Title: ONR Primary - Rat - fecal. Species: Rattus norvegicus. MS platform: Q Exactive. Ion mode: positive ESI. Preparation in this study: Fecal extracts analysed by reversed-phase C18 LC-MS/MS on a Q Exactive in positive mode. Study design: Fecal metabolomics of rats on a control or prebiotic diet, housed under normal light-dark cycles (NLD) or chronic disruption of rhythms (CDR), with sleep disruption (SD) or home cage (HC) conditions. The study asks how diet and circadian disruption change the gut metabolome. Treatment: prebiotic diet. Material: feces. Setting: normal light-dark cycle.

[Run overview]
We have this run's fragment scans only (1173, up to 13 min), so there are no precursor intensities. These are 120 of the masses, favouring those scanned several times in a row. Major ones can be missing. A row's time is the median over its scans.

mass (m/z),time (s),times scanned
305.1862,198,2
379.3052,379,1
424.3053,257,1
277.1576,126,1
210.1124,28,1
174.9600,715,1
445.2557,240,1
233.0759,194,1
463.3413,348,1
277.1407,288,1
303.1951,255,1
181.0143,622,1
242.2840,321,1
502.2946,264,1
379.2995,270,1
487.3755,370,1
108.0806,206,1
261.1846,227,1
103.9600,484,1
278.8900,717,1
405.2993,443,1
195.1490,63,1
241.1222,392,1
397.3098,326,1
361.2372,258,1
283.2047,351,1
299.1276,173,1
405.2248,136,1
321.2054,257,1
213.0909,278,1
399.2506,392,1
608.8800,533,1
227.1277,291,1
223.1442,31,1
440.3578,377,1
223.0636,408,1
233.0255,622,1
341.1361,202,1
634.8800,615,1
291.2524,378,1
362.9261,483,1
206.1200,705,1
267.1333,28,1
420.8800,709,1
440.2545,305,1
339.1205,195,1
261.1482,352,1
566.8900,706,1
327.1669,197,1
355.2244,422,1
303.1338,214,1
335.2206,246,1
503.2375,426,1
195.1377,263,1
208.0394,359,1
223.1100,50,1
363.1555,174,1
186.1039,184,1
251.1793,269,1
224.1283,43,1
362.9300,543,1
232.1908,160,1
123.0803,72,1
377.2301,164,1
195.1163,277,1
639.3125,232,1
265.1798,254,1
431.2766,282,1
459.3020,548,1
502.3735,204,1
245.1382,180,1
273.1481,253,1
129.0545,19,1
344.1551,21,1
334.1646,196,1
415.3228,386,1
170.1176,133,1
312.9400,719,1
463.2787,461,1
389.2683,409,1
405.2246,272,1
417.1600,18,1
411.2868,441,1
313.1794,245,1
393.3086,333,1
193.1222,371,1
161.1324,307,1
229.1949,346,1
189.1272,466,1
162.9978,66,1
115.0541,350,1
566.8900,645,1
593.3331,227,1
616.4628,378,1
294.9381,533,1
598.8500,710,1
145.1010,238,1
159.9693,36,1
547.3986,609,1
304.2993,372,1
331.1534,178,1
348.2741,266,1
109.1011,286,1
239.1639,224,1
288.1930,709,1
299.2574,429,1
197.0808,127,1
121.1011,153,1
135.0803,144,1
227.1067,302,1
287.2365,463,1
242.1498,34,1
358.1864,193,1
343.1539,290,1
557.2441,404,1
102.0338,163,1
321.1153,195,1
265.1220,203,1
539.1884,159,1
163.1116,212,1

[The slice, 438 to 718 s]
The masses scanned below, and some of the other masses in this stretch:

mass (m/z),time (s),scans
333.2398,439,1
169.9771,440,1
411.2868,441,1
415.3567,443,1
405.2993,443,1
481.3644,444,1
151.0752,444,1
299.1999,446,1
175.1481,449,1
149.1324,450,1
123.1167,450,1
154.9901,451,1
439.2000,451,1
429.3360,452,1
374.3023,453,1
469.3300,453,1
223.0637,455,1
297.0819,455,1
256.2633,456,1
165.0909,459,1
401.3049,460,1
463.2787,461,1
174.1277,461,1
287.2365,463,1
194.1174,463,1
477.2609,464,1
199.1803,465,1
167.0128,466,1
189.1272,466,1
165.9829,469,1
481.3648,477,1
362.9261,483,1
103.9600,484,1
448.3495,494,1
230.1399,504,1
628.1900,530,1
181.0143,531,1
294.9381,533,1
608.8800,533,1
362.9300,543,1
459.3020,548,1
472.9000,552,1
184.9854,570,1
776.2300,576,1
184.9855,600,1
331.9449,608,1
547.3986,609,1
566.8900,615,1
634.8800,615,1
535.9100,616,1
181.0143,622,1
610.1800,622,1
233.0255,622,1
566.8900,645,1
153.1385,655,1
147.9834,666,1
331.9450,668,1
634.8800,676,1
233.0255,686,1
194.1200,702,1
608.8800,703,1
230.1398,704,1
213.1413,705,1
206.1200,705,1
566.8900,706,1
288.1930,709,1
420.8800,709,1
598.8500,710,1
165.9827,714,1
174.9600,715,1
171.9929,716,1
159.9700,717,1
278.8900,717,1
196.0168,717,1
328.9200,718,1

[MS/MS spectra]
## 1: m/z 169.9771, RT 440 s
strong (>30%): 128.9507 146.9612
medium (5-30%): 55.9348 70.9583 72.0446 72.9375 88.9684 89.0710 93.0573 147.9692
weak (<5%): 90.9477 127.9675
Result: Reads as inorganic or metal-containing ion. (p = 0.80)

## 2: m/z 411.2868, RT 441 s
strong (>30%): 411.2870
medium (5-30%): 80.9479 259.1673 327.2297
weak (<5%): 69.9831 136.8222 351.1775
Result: Tentative composition C25H40NaO3+. This scan alone may not settle the call. (p = 0.79).
Peak assignments:
- 259.1673 C15H24NaO2+
- 327.2297 C20H32NaO2+
- 411.2870 C25H40NaO3+ precursor

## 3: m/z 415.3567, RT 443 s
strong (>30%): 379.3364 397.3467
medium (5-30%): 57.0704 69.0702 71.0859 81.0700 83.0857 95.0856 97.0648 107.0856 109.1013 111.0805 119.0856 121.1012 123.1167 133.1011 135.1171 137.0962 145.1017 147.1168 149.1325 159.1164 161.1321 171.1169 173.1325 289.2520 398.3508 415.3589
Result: C28H47O2+; most likely C28H46O2 as [M+H]+. No structure assigned. (p = 0.88). Class: Steroids and steroid derivatives.
Peak assignments:
- 57.0704 C4H9+
- 69.0702 C5H9+
- 71.0859 C5H11+
- 81.0700 C6H9+
- 83.0857 C6H11+
- 95.0856 C7H11+
- 97.0648 C6H9O+
- 107.0856 C8H11+
- 109.1013 C8H13+
- 111.0805 C7H11O+
- 119.0856 C9H11+
- 121.1012 C9H13+
- 123.1167 C9H15+
- 133.1011 C10H13+
- 135.1171 C10H15+
- 137.0962 C9H13O+
- 145.1017 C11H13+
- 147.1168 C11H15+
- 149.1325 C11H17+
- 159.1164 C12H15+
- 161.1321 C12H17+
- 171.1169 C13H15+
- 173.1325 C13H17+
- 289.2520 C20H33O+
- 379.3364 C28H43+
- 397.3467 C28H45O+
- 415.3589 C28H47O2+ precursor

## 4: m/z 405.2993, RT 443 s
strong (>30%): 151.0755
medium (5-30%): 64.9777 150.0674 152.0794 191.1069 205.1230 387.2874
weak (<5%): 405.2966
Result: Likely 11'-Carboxy-gamma-chromanol, Cc1c(O)cc2c(c1C)OC(C)(CCCC(C)CCCC(C)CCC(=O)O)CC2 or a close isomer (C25H40O4, [M+H]+). (p = 0.71). Class: Prenol lipids.
Peak assignments:
- 151.0755 C9H11O2+
- 191.1069 C12H15O2+
- 205.1230 C13H17O2+
- 405.2966 C25H41O4+ precursor

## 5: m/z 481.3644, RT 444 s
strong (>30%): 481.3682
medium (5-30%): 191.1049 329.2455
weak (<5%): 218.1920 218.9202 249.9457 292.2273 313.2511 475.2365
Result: Tentative composition C30H50NaO3+. This scan alone may not settle the call. (p = 0.78).
Peak assignments:
- 191.1049 C10H16NaO2+
- 313.2511 C20H34NaO+
- 329.2455 C20H34NaO2+
- 481.3682 C30H50NaO3+ precursor

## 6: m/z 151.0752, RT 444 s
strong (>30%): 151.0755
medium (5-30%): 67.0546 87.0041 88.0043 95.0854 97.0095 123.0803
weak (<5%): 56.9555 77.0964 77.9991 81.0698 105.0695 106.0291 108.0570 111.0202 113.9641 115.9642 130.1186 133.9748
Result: Ion formula C9H11O2+; adduct and structure open. This scan alone may not settle the call. (p = 0.97).
Peak assignments:
- 67.0546 C5H7+
- 81.0698 C6H9+
- 95.0854 C7H11+
- 105.0695 C8H9+
- 123.0803 C8H11O+
- 151.0755 C9H11O2+ precursor

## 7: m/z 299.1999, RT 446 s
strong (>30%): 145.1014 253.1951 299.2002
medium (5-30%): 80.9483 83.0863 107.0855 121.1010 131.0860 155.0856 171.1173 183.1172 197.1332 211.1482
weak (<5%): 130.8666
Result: Ion formula C20H27O2+; adduct and structure open. (p = 1.00). Class: Prenol lipids.
Peak assignments:
- 83.0863 C6H11+
- 107.0855 C8H11+
- 121.1010 C9H13+
- 131.0860 C10H11+
- 145.1014 C11H13+
- 155.0856 C12H11+
- 171.1173 C13H15+
- 183.1172 C14H15+
- 197.1332 C15H17+
- 211.1482 C16H19+
- 253.1951 C19H25+
- 299.2002 C20H27O2+ precursor

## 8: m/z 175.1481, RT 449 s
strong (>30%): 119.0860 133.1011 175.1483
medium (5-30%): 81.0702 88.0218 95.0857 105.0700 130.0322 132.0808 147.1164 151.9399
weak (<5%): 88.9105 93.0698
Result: Ion formula C13H19+; adduct and structure open. (p = 1.00).
Peak assignments:
- 81.0702 C6H9+
- 93.0698 C7H9+
- 95.0857 C7H11+
- 105.0700 C8H9+
- 119.0860 C9H11+
- 133.1011 C10H13+
- 147.1164 C11H15+
- 175.1483 C13H19+ precursor

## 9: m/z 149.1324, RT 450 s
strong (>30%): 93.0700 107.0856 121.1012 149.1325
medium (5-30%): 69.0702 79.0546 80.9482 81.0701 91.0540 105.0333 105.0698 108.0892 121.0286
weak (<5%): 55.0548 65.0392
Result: Ion formula C11H17+; adduct and structure open. (p = 1.00).
Peak assignments:
- 55.0548 C4H7+
- 65.0392 C5H5+
- 69.0702 C5H9+
- 79.0546 C6H7+
- 81.0701 C6H9+
- 91.0540 C7H7+
- 93.0700 C7H9+
- 105.0698 C8H9+
- 107.0856 C8H11+
- 121.1012 C9H13+
- 149.1325 C11H17+ precursor

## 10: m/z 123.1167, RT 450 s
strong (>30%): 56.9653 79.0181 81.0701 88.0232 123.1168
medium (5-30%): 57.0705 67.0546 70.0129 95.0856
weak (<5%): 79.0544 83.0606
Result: Tentative composition C9H15+. Much of the strong signal is not assigned to this ion.

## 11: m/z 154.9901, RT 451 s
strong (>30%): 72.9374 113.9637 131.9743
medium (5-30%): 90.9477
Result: Reads as inorganic or metal-containing ion. (p = 0.80)

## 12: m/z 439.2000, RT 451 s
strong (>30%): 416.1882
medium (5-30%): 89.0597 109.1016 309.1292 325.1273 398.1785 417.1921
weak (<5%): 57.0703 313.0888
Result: By mass alone: 109.1016 C8H13+, 89.0597 C4H9O2+.

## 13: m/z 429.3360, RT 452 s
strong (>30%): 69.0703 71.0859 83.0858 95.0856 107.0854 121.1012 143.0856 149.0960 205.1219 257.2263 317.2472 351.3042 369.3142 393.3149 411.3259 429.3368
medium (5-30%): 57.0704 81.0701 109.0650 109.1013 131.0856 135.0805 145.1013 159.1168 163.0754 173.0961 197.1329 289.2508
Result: Ion formula C28H45O3+; adduct and structure open. (p = 1.00).
Peak assignments:
- 57.0704 C4H9+
- 69.0703 C5H9+
- 71.0859 C5H11+
- 81.0701 C6H9+
- 83.0858 C6H11+
- 95.0856 C7H11+
- 107.0854 C8H11+
- 109.0650 C7H9O+
- 109.1013 C8H13+
- 121.1012 C9H13+
- 131.0856 C10H11+
- 135.0805 C9H11O+
- 143.0856 C11H11+
- 145.1013 C11H13+
- 149.0960 C10H13O+
- 159.1168 C12H15+
- 163.0754 C10H11O2+
- 173.0961 C12H13O+
- 197.1329 C15H17+
- 205.1219 C13H17O2+
- 257.2263 C19H29+
- 317.2472 C21H33O2+
- 351.3042 C26H39+
- 369.3142 C26H41O+
- 393.3149 C28H41O+
- 411.3259 C28H43O2+
- 429.3368 C28H45O3+ precursor

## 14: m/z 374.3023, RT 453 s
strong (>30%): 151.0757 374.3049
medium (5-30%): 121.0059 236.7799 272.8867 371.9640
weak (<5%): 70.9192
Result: Ion formula C22H41NNaO2+; adduct and structure open. This ion alone may not settle the call. (p = 0.95).
Peak assignments:
- 151.0757 C9H11O2+
- 374.3049 C22H41NNaO2+ precursor

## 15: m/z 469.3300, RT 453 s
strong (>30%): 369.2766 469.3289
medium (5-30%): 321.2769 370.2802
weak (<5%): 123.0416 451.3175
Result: C28H46NaO4+; most likely C28H46O4 as [M+Na]+. No structure assigned. (p = 0.74).
Peak assignments:
- 123.0416 C5H8NaO2+
- 321.2769 C19H38NaO2+
- 369.2766 C23H38NaO2+
- 451.3175 C28H44NaO3+
- 469.3289 C28H46NaO4+ precursor

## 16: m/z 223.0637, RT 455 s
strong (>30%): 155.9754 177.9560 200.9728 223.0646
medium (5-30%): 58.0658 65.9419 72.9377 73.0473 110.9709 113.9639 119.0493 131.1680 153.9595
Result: Reads as inorganic or metal-containing ion. This scan alone may not settle the call. (p = 0.78)

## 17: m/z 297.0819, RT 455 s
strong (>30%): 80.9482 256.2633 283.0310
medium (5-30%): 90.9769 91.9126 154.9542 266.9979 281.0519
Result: Reads as metal adduct ion. This scan alone may not settle the call. (p = 0.75)

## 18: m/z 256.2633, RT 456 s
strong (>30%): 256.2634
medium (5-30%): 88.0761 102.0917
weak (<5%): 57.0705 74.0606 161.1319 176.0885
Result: Ion formula C16H34NO+; adduct and structure open. (p = 1.00).
Peak assignments:
- 57.0705 C4H9+
- 74.0606 C3H8NO+
- 88.0761 C4H10NO+
- 102.0917 C5H12NO+
- 256.2634 C16H34NO+ precursor

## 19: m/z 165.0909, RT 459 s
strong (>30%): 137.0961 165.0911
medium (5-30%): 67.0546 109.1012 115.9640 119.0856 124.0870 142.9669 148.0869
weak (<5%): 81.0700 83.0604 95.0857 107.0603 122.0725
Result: C10H13O2+; most likely C10H12O2 as [M+H]+. No structure assigned. (p = 0.72).
Chance of each structure for C10H12O2 [M+H]+:
- Duroquinone, CC1=C(C)C(=O)C(C)=C(C)C1=O 0.62
- CC1=C2CCC(C)C=C2OC1=O 0.04
- something else 0.34
Peak assignments:
- 67.0546 C5H7+
- 81.0700 C6H9+
- 95.0857 C7H11+
- 109.1012 C8H13+
- 119.0856 C9H11+
- 137.0961 C9H13O+
- 165.0911 C10H13O2+ precursor

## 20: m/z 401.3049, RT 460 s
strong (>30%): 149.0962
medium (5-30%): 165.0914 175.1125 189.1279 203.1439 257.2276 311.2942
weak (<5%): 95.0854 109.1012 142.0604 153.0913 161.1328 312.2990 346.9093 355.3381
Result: Tentative composition C26H41O3+. (p = 0.89).
Peak assignments:
- 95.0854 C7H11+
- 109.1012 C8H13+
- 149.0962 C10H13O+
- 153.0913 C9H13O2+
- 161.1328 C12H17+
- 165.0914 C10H13O2+
- 175.1125 C12H15O+
- 189.1279 C13H17O+
- 203.1439 C14H19O+
- 257.2276 C19H29+

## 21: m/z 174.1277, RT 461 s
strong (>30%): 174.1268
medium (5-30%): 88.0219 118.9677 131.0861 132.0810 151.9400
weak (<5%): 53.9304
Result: C12H16N+; most likely C12H15N as [M+H]+. No structure assigned.

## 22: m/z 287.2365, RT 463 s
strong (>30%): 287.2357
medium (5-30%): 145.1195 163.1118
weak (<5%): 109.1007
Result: C20H31O+; most likely C20H30O as [M+H]+. No structure assigned. (p = 0.72).
Chance of each structure for C20H30O [M+H]+:
- CC12CC3C4(CCC5C(C)(C)CCCC5(C)C34C1)CC2=O 0.14
- C=CC1(C)CCC2(C)C(CCC3(C)C(=C)C(=O)CCC32)C1 0.05
- something else 0.81
Peak assignments:
- 109.1007 C8H13+
- 163.1118 C11H15O+
- 287.2357 C20H31O+ precursor

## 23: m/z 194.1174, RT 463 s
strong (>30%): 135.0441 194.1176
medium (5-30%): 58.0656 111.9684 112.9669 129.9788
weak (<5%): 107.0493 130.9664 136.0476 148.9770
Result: C11H16NO2+; most likely C11H16NO2 as [M]+. No structure assigned. (p = 0.74).
Chance of each structure for C11H16NO2 [M]+:
- (4-carboxyphenyl)methyl-trimethylazanium, C[N+](C)(C)Cc1ccc(C(=O)O)cc1 0.53
- something else 0.47
Peak assignments:
- 58.0656 C3H8N+
- 107.0493 C7H7O+
- 135.0441 C8H7O2+
- 194.1176 C11H16NO2+ precursor

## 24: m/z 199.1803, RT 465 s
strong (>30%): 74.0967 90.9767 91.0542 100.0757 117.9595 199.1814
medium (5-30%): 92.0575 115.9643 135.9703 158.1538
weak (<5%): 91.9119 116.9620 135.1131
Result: Tentative composition C11H23N2O+. (p = 0.61). Class: Organic carbonic acids and derivatives.
Chance of each structure for C11H22N2O [M+H]+:
- 3-cyclohexyl-1,1-diethylurea, CCN(CC)C(=O)NC1CCCCC1 0.49
- something else 0.51
Peak assignments:
- 74.0967 C4H12N+
- 91.0542 C7H7+
- 100.0757 C5H10NO+
- 158.1538 C9H20NO+
- 199.1814 C11H23N2O+ precursor

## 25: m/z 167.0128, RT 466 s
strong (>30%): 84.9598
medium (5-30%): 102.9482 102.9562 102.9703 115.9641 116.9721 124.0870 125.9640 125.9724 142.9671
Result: Reads as inorganic or metal-containing ion. (p = 0.80)

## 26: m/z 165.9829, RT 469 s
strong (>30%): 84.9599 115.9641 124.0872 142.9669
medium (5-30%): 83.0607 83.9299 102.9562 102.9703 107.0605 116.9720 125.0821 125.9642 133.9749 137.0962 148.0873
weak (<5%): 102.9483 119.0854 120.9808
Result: Reads as inorganic or metal-containing ion. (p = 0.80)

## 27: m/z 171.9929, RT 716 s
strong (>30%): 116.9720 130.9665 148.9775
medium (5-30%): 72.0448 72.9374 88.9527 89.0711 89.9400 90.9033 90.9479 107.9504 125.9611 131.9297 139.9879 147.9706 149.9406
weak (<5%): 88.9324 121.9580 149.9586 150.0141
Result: Reads as inorganic or metal-containing ion. (p = 0.80)

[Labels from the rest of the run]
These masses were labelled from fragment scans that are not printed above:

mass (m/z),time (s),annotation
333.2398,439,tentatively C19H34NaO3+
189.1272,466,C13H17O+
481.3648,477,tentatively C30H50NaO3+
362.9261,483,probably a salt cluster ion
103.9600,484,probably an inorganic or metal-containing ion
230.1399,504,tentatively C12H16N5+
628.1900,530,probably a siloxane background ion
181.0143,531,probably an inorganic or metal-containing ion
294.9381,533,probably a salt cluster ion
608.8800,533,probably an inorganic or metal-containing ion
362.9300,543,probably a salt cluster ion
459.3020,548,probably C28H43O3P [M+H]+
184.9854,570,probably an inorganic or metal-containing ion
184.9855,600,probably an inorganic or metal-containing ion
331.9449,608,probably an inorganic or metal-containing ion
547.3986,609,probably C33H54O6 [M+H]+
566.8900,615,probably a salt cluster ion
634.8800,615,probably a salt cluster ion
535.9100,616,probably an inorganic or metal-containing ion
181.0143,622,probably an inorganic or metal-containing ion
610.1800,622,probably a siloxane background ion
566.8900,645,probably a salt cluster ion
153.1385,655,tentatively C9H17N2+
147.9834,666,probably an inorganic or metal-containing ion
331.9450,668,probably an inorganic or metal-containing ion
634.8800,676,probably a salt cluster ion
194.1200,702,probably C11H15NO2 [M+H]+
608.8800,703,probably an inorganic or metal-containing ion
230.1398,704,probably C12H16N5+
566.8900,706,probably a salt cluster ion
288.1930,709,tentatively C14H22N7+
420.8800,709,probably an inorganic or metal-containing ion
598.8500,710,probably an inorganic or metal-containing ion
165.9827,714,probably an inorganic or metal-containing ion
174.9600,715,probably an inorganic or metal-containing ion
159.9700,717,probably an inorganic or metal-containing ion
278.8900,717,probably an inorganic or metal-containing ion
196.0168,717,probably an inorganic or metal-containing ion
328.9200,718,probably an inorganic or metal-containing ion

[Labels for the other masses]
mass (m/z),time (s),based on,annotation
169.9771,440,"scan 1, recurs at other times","probably an inorganic or metal-containing ion (perhaps background, or a peak's tail)"
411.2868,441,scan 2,tentatively C25H40NaO3+
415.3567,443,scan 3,probably C28H46O2 [M+H]+
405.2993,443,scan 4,"likely 11'-Carboxy-gamma-chromanol or an isomer, C25H40O4 [M+H]+"
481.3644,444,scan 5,tentatively C30H50NaO3+
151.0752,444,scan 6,probably C9H11O2+
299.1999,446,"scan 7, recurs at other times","C20H27O2+ (perhaps background, or a peak's tail)"
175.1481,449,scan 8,C13H19+
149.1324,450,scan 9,C11H17+
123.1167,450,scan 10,tentatively C9H15+ (the spectrum may be mixed)
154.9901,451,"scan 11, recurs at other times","probably an inorganic or metal-containing ion (perhaps background, or a peak's tail)"
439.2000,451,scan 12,unassigned
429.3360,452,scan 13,C28H45O3+
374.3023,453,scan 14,probably C22H41NNaO2+
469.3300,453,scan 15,probably C28H46O4 [M+Na]+
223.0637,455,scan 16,probably an inorganic or metal-containing ion
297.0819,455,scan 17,probably a metal adduct ion
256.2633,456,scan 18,C16H34NO+
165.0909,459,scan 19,probably C10H12O2 [M+H]+
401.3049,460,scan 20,tentatively C26H41O3+
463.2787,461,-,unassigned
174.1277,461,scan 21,probably C12H15N [M+H]+
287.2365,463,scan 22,probably C20H30O [M+H]+
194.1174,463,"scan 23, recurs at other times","probably C11H16NO2 [M]+ (perhaps background, or a peak's tail)"
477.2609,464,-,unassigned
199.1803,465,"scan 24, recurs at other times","tentatively C11H23N2O+ (perhaps background, or a peak's tail)"
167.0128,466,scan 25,probably an inorganic or metal-containing ion
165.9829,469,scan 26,probably an inorganic or metal-containing ion
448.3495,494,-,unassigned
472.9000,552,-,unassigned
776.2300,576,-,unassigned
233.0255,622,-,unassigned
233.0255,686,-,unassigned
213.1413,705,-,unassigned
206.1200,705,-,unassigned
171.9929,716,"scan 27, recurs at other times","probably an inorganic or metal-containing ion (perhaps background, or a peak's tail)"